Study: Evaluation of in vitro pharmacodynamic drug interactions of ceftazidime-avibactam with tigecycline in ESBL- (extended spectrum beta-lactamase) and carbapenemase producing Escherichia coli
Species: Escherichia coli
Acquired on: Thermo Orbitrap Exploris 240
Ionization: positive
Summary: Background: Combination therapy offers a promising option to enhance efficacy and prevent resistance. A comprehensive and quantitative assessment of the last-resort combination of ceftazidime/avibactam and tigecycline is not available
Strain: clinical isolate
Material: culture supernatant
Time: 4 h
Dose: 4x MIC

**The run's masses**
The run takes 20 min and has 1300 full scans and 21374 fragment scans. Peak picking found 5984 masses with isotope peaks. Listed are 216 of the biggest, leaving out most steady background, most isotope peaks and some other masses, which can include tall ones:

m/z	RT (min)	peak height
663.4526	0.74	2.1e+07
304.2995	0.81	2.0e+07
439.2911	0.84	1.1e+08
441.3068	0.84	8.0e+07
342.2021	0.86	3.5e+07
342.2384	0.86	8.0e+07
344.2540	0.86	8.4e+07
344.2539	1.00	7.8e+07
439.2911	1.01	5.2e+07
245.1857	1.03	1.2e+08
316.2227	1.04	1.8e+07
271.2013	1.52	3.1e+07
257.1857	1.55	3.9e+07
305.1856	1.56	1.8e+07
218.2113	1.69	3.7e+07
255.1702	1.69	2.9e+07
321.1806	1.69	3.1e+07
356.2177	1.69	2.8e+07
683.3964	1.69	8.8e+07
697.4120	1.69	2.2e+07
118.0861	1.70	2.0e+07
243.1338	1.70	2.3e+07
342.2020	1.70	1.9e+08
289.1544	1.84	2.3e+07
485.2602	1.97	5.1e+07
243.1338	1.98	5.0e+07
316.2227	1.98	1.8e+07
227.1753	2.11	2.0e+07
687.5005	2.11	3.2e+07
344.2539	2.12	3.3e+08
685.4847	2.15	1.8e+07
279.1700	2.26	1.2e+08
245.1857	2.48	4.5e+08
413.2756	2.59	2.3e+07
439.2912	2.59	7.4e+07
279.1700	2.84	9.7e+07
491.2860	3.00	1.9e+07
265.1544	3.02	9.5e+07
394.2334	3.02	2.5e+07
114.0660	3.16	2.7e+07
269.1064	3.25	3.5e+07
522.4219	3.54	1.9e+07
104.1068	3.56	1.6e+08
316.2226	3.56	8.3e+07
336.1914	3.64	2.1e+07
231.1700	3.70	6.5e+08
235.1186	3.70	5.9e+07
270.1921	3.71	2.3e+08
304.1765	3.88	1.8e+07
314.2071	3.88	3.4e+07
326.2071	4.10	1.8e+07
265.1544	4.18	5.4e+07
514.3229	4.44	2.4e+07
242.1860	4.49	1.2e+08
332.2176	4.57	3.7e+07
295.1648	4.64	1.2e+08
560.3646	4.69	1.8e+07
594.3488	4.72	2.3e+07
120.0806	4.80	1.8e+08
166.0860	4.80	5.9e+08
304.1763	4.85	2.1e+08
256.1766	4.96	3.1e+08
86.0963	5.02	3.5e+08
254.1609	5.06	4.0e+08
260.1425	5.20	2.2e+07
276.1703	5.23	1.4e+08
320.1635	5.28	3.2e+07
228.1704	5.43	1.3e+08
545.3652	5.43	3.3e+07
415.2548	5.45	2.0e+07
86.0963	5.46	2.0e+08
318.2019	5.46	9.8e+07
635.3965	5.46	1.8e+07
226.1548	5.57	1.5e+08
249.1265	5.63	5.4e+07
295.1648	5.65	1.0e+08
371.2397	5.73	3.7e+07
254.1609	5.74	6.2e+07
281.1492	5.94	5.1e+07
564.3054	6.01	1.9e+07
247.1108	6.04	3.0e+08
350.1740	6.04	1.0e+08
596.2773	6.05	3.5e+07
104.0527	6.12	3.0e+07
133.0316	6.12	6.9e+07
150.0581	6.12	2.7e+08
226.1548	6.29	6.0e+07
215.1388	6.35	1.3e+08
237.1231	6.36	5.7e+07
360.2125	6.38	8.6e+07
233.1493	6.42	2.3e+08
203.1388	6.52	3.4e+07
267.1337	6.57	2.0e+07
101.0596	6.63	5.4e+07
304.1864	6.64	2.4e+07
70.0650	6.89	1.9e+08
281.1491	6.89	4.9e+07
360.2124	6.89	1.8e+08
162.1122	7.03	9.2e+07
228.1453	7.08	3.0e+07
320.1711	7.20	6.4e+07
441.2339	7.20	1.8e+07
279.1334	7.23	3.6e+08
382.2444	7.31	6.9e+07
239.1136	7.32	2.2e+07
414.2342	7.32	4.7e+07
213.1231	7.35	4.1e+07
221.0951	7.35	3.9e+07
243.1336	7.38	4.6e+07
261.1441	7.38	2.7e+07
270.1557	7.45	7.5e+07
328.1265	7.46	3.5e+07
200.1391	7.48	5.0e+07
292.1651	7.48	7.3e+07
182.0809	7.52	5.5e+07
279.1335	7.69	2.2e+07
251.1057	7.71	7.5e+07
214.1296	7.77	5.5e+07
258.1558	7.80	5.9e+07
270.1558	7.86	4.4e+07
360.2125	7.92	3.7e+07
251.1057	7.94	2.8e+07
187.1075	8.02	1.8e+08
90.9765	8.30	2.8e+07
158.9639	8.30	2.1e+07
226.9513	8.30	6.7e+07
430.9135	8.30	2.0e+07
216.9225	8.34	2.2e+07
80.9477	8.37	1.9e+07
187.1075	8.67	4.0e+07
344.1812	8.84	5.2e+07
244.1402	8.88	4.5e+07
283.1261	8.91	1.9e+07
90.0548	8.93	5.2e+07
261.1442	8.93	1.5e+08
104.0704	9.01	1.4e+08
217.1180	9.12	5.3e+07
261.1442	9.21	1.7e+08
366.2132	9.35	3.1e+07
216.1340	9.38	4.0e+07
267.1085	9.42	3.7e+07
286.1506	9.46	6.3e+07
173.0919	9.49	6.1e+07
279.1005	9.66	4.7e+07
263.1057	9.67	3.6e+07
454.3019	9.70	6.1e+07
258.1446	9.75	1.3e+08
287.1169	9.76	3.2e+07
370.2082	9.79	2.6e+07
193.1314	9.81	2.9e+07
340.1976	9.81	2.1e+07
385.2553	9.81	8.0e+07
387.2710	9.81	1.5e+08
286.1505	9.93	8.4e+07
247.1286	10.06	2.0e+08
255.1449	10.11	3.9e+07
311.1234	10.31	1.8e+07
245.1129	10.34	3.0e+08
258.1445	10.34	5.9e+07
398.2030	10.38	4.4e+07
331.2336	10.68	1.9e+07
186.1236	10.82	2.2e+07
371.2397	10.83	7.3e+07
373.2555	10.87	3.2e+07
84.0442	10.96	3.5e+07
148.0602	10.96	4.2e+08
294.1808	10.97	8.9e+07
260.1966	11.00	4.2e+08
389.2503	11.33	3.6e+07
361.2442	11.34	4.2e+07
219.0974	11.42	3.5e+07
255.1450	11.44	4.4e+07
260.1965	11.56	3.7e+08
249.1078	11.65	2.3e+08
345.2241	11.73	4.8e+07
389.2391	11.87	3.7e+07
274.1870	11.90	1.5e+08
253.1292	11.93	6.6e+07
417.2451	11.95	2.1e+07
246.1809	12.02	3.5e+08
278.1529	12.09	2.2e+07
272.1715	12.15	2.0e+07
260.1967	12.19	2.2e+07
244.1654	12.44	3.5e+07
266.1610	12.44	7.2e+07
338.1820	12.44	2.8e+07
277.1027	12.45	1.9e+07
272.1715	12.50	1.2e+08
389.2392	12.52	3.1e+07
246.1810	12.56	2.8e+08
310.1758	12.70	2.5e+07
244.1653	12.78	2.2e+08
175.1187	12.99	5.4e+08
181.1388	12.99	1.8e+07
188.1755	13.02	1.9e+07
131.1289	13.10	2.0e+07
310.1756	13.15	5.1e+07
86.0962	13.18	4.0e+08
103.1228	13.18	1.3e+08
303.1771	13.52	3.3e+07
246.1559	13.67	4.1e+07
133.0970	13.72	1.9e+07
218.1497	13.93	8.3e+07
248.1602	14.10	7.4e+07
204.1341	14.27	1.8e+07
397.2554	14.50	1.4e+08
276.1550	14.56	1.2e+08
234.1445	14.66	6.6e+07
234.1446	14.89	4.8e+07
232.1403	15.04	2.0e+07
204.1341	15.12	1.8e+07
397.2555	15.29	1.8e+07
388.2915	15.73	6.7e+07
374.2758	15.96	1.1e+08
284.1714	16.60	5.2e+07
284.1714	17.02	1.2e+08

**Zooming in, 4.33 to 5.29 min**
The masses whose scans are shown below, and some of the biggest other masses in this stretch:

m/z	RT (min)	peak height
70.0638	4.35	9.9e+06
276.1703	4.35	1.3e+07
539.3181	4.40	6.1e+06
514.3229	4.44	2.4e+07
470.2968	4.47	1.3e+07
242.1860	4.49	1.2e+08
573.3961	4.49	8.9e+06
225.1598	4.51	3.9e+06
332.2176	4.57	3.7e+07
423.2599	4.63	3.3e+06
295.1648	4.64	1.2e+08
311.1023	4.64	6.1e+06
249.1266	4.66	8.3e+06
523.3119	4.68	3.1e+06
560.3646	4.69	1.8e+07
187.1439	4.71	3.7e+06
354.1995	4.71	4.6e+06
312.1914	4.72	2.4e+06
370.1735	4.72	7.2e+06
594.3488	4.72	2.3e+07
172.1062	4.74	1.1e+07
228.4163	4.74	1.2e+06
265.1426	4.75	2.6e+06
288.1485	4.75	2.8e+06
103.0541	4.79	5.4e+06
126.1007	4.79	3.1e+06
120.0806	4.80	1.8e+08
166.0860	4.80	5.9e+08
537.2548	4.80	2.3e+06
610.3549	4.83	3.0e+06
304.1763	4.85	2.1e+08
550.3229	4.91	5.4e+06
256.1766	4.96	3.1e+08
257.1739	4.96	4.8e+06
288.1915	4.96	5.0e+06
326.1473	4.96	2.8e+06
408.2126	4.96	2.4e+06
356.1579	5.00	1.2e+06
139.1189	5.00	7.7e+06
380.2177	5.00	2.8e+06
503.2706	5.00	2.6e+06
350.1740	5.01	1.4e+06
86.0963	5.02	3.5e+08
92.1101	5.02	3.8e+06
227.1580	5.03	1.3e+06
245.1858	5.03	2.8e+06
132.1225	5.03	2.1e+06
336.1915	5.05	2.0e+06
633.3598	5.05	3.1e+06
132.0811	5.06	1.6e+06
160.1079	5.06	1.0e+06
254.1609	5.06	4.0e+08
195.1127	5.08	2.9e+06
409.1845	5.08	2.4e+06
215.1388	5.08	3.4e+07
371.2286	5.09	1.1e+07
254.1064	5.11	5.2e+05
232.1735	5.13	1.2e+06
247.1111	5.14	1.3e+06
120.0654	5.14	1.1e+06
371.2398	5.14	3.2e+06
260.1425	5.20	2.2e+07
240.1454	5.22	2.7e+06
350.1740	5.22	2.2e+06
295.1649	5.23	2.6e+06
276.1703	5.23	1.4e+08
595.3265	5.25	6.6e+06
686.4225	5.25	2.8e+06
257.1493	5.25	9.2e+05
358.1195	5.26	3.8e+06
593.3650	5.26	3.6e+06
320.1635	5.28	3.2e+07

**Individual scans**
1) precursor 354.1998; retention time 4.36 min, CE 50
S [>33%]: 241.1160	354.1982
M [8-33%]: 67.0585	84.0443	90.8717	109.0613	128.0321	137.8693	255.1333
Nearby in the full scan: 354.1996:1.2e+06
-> Ion formula probably C15H29N3NaO5+.
Peak formulas, by exact mass: 84.0443 C4H6NO+; 128.0321 C3H7NNaO3+; 241.1160 C9H18N2NaO4+; 255.1333 C12H19N2O4+; 354.1982 C15H29N3NaO5+ (precursor)

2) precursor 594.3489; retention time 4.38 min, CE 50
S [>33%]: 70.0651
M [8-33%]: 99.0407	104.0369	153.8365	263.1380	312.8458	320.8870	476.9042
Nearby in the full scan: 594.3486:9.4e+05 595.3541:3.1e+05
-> Ion formula probably C29H48N5O8+. This scan alone may not settle the call.
Peak formulas, by exact mass: 70.0651 C4H8N+; 104.0369 C6H4N2+•; 263.1380 C14H19N2O3+

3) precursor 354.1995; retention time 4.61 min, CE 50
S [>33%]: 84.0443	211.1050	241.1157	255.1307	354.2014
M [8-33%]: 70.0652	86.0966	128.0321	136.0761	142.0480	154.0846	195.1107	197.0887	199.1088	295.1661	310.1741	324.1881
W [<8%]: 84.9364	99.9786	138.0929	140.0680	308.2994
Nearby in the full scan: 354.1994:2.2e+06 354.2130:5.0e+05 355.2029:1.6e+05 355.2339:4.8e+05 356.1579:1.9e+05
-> C15H29N3NaO5+; most likely C15H29N3O5 as [M+Na]+. No structure assigned.
Peak formulas, by exact mass: 70.0652 C4H8N+; 84.0443 C4H6NO+; 86.0966 C5H12N+; 128.0321 C3H7NNaO3+; 136.0761 C8H10NO+; 140.0680 C5H11NNaO2+; 142.0480 C4H9NNaO3+; 154.0846 C6H13NNaO2+; 195.1107 C8H16N2NaO2+; 197.0887 C7H14N2NaO3+; 211.1050 C8H16N2NaO3+; 241.1157 C9H18N2NaO4+; 255.1307 C10H20N2NaO4+ (loss of C5H9NO); 310.1741 C13H25N3NaO4+ (loss of C2H4O); 324.1881 C14H27N3NaO4+ (loss of CH2O); 354.2014 C15H29N3NaO5+ (precursor)
Possible structures for C15H29N3O5 [M+Na]+ (probability): Ile-Ser-Ile, CCC(C)C(N)C(=O)NC(CO)C(=O)NC(C(=O)O)C(C)CC: 0.12; other: 0.88

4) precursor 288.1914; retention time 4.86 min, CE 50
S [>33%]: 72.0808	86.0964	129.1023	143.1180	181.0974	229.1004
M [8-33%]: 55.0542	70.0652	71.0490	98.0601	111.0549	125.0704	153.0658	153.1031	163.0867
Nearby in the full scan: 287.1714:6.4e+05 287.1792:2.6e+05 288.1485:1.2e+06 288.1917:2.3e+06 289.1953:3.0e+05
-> C13H26N3O4+; most likely C13H25N3O4 as [M+H]+. No structure assigned.
Peak formulas, by exact mass: 55.0542 C4H7+; 70.0652 C4H8N+; 71.0490 C4H7O+; 72.0808 C4H10N+; 86.0964 C5H12N+; 98.0601 C5H8NO+; 111.0549 C5H7N2O+; 125.0704 C6H9N2O+; 129.1023 C6H13N2O+; 143.1180 C7H15N2O+; 153.0658 C7H9N2O2+
Possible structures for C13H25N3O4 [M+H]+ (probability): Gly-Val-Ile, CCC(C)C(NC(=O)C(NC(=O)CN)C(C)C)C(=O)O: 0.08; Gly-Ile-Val, CCC(C)C(NC(=O)CN)C(=O)NC(C(=O)O)C(C)C: 0.04; other: 0.88

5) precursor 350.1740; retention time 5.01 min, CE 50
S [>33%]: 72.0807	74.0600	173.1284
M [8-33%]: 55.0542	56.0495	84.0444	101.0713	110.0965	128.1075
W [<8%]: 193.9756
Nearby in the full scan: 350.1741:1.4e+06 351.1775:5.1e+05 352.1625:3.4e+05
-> Fragments with one fitting formula: 173.1284 C8H17N2O2+, 110.0965 C7H12N+, 101.0713 C4H9N2O+, 84.0444 C4H6NO+, 74.0600 C3H8NO+, 72.0807 C4H10N+, 56.0495 C3H6N+, 55.0542 C4H7+. No formula scored well. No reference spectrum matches.

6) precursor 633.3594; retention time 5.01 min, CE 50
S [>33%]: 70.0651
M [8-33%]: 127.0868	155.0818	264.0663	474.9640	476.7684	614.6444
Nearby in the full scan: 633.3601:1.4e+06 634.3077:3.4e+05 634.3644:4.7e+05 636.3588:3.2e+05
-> C31H49N6O8+; most likely C31H48N6O8 as [M+H]+. No structure assigned. Class: Polypeptides.
Peak formulas, by exact mass: 70.0651 C4H8N+; 127.0868 C6H11N2O+; 155.0818 C7H11N2O2+

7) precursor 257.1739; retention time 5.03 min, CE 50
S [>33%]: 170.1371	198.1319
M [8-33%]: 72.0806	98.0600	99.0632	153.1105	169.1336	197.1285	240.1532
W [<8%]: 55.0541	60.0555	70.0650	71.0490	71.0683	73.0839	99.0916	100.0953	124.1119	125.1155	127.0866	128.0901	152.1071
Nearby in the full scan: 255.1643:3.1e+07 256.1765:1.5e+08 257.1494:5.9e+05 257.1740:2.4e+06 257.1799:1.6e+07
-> Fragments with one fitting formula: 72.0806 C4H10N+, 71.0490 C4H7O+, 70.0650 C4H8N+. No formula scored well. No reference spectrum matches. The spectrum may be mixed.

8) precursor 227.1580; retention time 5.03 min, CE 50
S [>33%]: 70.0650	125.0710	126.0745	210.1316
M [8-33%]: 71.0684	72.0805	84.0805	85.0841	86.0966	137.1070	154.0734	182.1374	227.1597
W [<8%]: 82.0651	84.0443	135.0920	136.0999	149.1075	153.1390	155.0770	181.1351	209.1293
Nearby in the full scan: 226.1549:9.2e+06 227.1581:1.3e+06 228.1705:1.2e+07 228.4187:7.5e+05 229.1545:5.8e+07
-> Ion formula C11H20N3O2+; adduct and structure open. What was isolated is the M+1 isotope of that ion.

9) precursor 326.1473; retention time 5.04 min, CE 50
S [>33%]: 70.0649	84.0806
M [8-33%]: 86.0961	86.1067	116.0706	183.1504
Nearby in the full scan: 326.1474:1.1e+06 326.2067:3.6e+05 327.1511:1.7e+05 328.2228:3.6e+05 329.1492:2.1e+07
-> Elutes with scan 4, and the two masses fit one molecule, C13H25N3O4, as [M+H]+ there and [M+K]+ here. That would make the ion C13H25KN3O4+.
Peak formulas, by exact mass: 70.0649 C4H8N+; 84.0806 C5H10N+; 86.0961 C5H12N+; 116.0706 C5H10NO2+

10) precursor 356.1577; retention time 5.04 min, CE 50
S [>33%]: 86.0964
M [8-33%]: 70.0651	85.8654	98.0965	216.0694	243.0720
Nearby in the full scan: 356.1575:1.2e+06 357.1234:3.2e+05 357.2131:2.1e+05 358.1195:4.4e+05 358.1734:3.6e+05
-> [M+Na]+ of C17H23N3O4; a weak lead is Pro-Phe-Ala, CC(NC(=O)C(Cc1ccccc1)NC(=O)C1CCCN1)C(=O)O or something close to it. This ion alone may not settle the call.
Peak formulas, by exact mass: 70.0651 C4H8N+; 86.0964 C5H12N+; 98.0965 C6H12N+

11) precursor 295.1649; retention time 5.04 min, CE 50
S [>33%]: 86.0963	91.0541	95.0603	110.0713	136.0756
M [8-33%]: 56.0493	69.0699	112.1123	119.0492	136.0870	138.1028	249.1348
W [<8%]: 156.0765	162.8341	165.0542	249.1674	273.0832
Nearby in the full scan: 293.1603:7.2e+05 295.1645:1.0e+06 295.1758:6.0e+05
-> [M+H]+ of C15H22N2O4; a weak lead is H-Tyr-Ile-OH, CCC(C)C(NC(=O)C(N)Cc1ccc(O)cc1)C(=O)O or something close to it. Class: Carboxylic acids and derivatives.
Peak formulas, by exact mass: 56.0493 C3H6N+; 69.0699 C5H9+; 86.0963 C5H12N+; 91.0541 C7H7+; 95.0603 C5H7N2+; 112.1123 C7H14N+; 119.0492 C8H7O+; 136.0756 C8H10NO+; 165.0542 C9H9O3+; 249.1348 C14H19NO3+•
Possible structures for C15H22N2O4 [M+H]+ (probability): H-Tyr-Ile-OH, CCC(C)C(NC(=O)C(N)Cc1ccc(O)cc1)C(=O)O: 0.25; H-Tyr-Leu-OH, CC(C)CC(NC(=O)C(N)Cc1ccc(O)cc1)C(=O)O: 0.07; other: 0.68

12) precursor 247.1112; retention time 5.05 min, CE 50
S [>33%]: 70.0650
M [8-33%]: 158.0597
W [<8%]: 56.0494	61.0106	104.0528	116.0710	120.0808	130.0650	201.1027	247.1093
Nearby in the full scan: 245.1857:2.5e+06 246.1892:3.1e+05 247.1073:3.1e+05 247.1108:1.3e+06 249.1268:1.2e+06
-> Likely Methionylproline, CSCCC(N)C(=O)N1CCCC1C(=O)O or a close isomer (C10H18N2O3S, [M+H]+). Class: Carboxylic acids and derivatives.
Peak formulas, by exact mass: 56.0494 C3H6N+; 61.0106 C2H5S+; 70.0650 C4H8N+; 130.0650 C9H8N+; 247.1093 C10H19N2O3S+ (precursor)

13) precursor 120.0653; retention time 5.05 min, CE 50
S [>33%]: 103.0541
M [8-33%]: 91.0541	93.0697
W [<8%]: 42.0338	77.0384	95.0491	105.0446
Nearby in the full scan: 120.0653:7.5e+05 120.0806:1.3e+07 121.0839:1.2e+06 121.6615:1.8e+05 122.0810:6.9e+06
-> Ion formula C4H10NO3+; adduct and structure open. The spectrum may be mixed.

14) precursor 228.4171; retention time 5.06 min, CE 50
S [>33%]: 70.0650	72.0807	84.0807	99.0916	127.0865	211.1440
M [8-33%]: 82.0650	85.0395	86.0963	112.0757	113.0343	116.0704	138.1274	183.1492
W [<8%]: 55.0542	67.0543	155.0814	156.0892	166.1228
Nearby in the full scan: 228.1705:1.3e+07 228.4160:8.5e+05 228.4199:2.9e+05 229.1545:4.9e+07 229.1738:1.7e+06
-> No formula scored well. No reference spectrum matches. The spectrum may be mixed.

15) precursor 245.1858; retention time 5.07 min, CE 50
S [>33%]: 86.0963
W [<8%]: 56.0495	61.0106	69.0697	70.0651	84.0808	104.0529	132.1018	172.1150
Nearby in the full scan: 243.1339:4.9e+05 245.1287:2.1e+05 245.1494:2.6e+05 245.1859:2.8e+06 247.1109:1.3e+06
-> [M+H]+ of C12H24N2O3; a weak lead is H-Leu-Ile-OH, CCC(C)C(NC(=O)C(N)CC(C)C)C(=O)O or something close to it. Class: Carboxylic acids and derivatives.
Peak formulas, by exact mass: 56.0495 C3H6N+; 69.0697 C5H9+; 70.0651 C4H8N+; 84.0808 C5H10N+; 86.0963 C5H12N+

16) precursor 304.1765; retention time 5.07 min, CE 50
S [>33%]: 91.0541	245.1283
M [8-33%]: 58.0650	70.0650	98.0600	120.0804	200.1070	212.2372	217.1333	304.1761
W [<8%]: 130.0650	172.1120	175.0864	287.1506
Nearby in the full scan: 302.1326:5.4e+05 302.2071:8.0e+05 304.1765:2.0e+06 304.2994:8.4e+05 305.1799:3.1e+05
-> Likely N=C(N)NCCCC1NC(=O)C(Cc2ccccc2)NC1=O or a close isomer (C15H21N5O2, [M+H]+). Class: Carboxylic acids and derivatives.
Peak formulas, by exact mass: 58.0650 C3H8N+; 70.0650 C4H8N+; 91.0541 C7H7+; 98.0600 C5H8NO+; 120.0804 C8H10N+; 130.0650 C9H8N+; 172.1120 C12H14N+; 175.0864 C10H11N2O+; 200.1070 C13H14NO+; 217.1333 C13H17N2O+ (loss of C2H5N3O); 245.1283 C14H17N2O2+ (loss of CH5N3); 287.1506 C15H19N4O2+ (loss of NH3); 304.1761 C15H22N5O2+ (precursor)

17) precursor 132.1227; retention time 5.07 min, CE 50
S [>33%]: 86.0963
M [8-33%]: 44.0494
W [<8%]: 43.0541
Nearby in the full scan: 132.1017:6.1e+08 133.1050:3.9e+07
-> No formula scored well. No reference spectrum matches. The spectrum may be mixed.

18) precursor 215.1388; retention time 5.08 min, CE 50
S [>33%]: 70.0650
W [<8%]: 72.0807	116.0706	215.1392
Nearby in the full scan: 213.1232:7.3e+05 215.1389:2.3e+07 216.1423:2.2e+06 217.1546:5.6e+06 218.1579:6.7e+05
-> Likely H-Pro-Val-OH, CC(C)C(NC(=O)C1CCCN1)C(=O)O or a close isomer (C10H18N2O3, [M+H]+). Class: Carboxylic acids and derivatives.
Peak formulas, by exact mass: 70.0650 C4H8N+; 72.0807 C4H10N+; 116.0706 C5H10NO2+ (loss of C5H9NO); 215.1392 C10H19N2O3+ (precursor)

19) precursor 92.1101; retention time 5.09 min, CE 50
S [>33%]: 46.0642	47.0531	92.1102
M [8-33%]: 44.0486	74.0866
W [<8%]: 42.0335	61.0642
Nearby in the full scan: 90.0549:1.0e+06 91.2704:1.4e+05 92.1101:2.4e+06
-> Mass differences fit C2H7N to 47.0531. No formula scored well. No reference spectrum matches.

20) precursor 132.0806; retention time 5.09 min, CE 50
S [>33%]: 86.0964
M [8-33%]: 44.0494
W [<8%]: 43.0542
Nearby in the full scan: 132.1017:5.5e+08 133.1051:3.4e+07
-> Ion formula probably C9H10N+. Much of the strong signal is not assigned to this ion. The spectrum may be mixed.

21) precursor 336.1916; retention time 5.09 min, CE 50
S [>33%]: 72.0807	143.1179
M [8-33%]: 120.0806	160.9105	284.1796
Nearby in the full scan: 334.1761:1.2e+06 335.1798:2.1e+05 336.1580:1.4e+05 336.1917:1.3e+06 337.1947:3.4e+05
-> C17H26N3O4+; most likely C17H25N3O4 as [M+H]+. No structure assigned.
Peak formulas, by exact mass: 72.0807 C4H10N+; 120.0806 C8H10N+; 143.1179 C7H15N2O+
Possible structures for C17H25N3O4 [M+H]+ (probability): Ala-Val-Phe, CC(N)C(=O)NC(C(=O)NC(Cc1ccccc1)C(=O)O)C(C)C: 0.24; Val-Ala-Phe, CC(NC(=O)C(N)C(C)C)C(=O)NC(Cc1ccccc1)C(=O)O: 0.22; other: 0.54

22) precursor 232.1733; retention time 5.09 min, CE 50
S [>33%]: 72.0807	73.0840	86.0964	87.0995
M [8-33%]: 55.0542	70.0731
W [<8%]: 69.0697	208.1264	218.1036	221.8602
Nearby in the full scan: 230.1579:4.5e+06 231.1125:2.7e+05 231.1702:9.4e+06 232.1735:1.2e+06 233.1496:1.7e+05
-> [M+H]+ of C11H22N2O3; a weak lead is ValylIsoleucine, CCC(C)C(NC(=O)C(N)C(C)C)C(=O)O or something close to it. Class: Carboxylic acids and derivatives. What was isolated is the M+1 isotope of that ion.

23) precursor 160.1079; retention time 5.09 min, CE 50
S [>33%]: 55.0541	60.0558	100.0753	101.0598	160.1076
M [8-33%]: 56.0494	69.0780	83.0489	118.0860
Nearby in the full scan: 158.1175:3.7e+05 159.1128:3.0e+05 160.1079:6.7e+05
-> C6H14N3O2+; most likely C6H13N3O2 as [M+H]+. No structure assigned.
Peak formulas, by exact mass: 55.0541 C4H7+; 56.0494 C3H6N+; 83.0489 C5H7O+ (loss of CH7N3O); 100.0753 C5H10NO+ (loss of CH4N2O); 101.0598 C5H9O2+ (loss of CH5N3); 118.0860 C5H12NO2+ (loss of CH2N2); 160.1076 C6H14N3O2+ (precursor)
Possible structures for C6H13N3O2 [M+H]+ (probability): delta-guanidinovaleric acid, N=C(N)NCCCCC(=O)O: 0.31; other: 0.69

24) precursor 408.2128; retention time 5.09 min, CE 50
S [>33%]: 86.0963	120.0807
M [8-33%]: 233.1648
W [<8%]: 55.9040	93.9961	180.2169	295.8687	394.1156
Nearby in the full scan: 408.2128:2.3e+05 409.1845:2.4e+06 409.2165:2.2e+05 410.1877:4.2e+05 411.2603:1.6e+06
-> Fragments with one fitting formula: 120.0807 C8H10N+, 86.0963 C5H12N+. Often a marker: 120.0807 (phenylalanine immonium), 86.0963 (leucine or isoleucine immonium); isomers are possible. No formula scored well. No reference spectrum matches.

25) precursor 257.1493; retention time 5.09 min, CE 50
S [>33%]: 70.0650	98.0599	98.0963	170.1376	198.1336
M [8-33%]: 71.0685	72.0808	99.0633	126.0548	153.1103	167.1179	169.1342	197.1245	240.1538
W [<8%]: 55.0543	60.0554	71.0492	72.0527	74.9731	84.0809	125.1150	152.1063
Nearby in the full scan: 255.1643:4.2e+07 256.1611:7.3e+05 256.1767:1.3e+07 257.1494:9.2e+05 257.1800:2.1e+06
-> Ion formula C12H21N2O4+; adduct and structure open. Class: Carboxylic acids and derivatives. The spectrum may be mixed.
Peak formulas, by exact mass: 55.0543 C4H7+; 70.0650 C4H8N+; 71.0492 C4H7O+; 72.0808 C4H10N+; 84.0809 C5H10N+; 98.0599 C5H8NO+; 98.0963 C6H12N+; 126.0548 C6H8NO2+; 152.1063 C9H14NO+; 167.1179 C9H15N2O+ (loss of C3H6O3); 169.1342 C9H17N2O+ (loss of C3H4O3)
Possible structures for C12H20N2O4 [M+H]+ (probability): CCC(C)C(NC(=O)C1CCCN1C=O)C(=O)O (in silico): 0.06; CC(C)CC(NC(=O)C1CCCN1C=O)C(=O)O (in silico): 0.04; other: 0.90

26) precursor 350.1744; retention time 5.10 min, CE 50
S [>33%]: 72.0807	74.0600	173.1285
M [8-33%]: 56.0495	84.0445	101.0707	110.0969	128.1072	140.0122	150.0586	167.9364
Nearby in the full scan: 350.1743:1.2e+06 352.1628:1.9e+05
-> [M+H]+ of C14H27N3O5S; a weak lead is Thr-Val-Met, CSCCC(NC(=O)C(NC(=O)C(N)C(C)O)C(C)C)C(=O)O or something close to it. Class: Carboxylic acids and derivatives.
Peak formulas, by exact mass: 56.0495 C3H6N+; 72.0807 C4H10N+; 74.0600 C3H8NO+; 84.0445 C4H6NO+; 101.0707 C4H9N2O+; 110.0969 C7H12N+; 128.1072 C7H14NO+; 150.0586 C5H12NO2S+; 173.1285 C8H17N2O2+

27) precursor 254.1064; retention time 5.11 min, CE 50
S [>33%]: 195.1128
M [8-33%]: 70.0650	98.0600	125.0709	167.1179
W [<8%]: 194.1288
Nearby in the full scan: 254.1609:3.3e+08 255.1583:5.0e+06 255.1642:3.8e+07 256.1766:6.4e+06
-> Fragments with one fitting formula: 167.1179 C9H15N2O+, 125.0709 C6H9N2O+, 98.0600 C5H8NO+, 70.0650 C4H8N+. Often a marker: 70.0650 (proline immonium); isomers are possible. No formula scored well. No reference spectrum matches. The spectrum may be mixed.

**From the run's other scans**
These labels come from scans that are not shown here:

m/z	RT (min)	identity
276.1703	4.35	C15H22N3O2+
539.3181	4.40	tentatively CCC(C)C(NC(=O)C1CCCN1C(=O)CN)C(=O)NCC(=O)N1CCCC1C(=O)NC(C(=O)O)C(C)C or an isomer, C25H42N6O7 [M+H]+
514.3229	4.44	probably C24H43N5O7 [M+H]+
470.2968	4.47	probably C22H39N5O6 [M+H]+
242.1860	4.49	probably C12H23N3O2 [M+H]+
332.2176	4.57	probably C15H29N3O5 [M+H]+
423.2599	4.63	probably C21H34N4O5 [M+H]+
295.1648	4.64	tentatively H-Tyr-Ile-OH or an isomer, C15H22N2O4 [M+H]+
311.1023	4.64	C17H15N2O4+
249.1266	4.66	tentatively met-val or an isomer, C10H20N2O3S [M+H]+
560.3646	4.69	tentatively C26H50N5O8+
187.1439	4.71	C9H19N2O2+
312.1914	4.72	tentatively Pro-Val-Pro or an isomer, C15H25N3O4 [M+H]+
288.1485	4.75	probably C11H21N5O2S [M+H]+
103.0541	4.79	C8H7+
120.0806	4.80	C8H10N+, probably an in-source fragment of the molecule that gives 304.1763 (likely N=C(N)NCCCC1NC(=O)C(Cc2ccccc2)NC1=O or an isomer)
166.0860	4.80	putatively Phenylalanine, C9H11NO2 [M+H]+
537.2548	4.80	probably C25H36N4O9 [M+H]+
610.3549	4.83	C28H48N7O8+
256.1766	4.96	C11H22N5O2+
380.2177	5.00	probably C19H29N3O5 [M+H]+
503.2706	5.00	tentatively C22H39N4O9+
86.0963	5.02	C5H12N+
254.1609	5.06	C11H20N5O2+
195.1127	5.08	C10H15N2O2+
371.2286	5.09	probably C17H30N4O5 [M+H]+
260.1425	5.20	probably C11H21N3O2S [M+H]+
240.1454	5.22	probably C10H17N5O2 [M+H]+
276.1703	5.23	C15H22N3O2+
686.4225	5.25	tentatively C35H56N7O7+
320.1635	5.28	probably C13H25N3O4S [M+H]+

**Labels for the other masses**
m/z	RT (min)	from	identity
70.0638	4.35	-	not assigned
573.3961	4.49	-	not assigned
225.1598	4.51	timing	probably [M+H-NH3]+ of the molecule that gives 242.1860 (C12H23N3O2)
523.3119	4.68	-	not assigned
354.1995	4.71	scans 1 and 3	probably C15H29N3O5 [M+Na]+
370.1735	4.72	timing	probably [M+K]+ of the molecule that gives 354.1995 (C15H29N3O5)
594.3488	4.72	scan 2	tentatively C29H48N5O8+
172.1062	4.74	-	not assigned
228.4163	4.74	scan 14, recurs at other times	not assigned (perhaps background, or a peak's tail)
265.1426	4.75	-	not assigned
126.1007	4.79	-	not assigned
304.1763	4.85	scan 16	likely N=C(N)NCCCC1NC(=O)C(Cc2ccccc2)NC1=O or an isomer, C15H21N5O2 [M+H]+
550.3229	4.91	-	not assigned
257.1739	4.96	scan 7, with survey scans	probably an isotope peak of 256.1766
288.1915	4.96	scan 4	probably C13H25N3O4 [M+H]+
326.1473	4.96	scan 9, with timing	probably [M+K]+ of the molecule that gives 288.1915 (C13H25N3O4)
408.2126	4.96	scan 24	not assigned
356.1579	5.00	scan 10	tentatively Pro-Phe-Ala or an isomer, C17H23N3O4 [M+Na]+
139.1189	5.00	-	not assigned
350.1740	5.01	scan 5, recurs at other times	not assigned (perhaps background, or a peak's tail)
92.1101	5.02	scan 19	not assigned
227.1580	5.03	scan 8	perhaps an isotope peak of C11H20N3O2+
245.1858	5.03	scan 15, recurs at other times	tentatively H-Leu-Ile-OH or an isomer, C12H24N2O3 [M+H]+ (perhaps background, or a peak's tail)
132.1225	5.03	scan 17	not assigned
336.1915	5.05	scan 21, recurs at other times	probably C17H25N3O4 [M+H]+ (perhaps background, or a peak's tail)
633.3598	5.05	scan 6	probably C31H48N6O8 [M+H]+
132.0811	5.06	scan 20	tentatively C9H10N+ (the spectrum may be mixed)
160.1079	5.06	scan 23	probably C6H13N3O2 [M+H]+
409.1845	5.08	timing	probably [M+K]+ of the molecule that gives 371.2286 (C17H30N4O5)
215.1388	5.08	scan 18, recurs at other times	likely H-Pro-Val-OH or an isomer, C10H18N2O3 [M+H]+ (perhaps background, or a peak's tail)
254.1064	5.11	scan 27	not assigned
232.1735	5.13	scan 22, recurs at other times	perhaps an isotope peak of C11H23N2O3+ (perhaps background, or a peak's tail)
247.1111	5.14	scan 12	likely Methionylproline or an isomer, C10H18N2O3S [M+H]+
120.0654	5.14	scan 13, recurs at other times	probably C4H10NO3+ (the spectrum may be mixed) (perhaps background, or a peak's tail)
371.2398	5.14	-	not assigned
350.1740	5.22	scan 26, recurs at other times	tentatively Thr-Val-Met or an isomer, C14H27N3O5S [M+H]+ (perhaps background, or a peak's tail)
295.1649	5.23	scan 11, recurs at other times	tentatively H-Tyr-Ile-OH or an isomer, C15H22N2O4 [M+H]+ (perhaps background, or a peak's tail)
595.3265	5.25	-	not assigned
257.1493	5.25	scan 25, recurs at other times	C12H21N2O4+ (the spectrum may be mixed) (perhaps background, or a peak's tail)
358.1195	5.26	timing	probably [M+K]+ of the molecule that gives 320.1635 (C13H25N3O4S)
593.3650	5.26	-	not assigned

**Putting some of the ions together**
- At 4.49 min, 2 masses probably come from one molecule, C12H23N3O2: 242.1860 [M+H]+ and 225.1598 [M+H-NH3]+.
- At 4.71 min, 2 masses probably come from one molecule, C15H29N3O5: 354.1995 [M+Na]+ and 370.1735 [M+K]+.
- At 4.85 min, 2 masses probably come from one molecule, likely N=C(N)NCCCC1NC(=O)C(Cc2ccccc2)NC1=O or an isomer (C15H21N5O2): 304.1763 [M+H]+ and 120.0806 fragment.
- At 4.96 min, 2 masses probably come from one molecule, C13H25N3O4: 288.1915 [M+H]+ and 326.1473 [M+K]+.
- At 5.09 min, 2 masses probably come from one molecule, C17H30N4O5: 371.2286 [M+H]+ and 409.1845 [M+K]+.
- At 5.28 min, 2 masses probably come from one molecule, C13H25N3O4S: 320.1635 [M+H]+ and 358.1195 [M+K]+.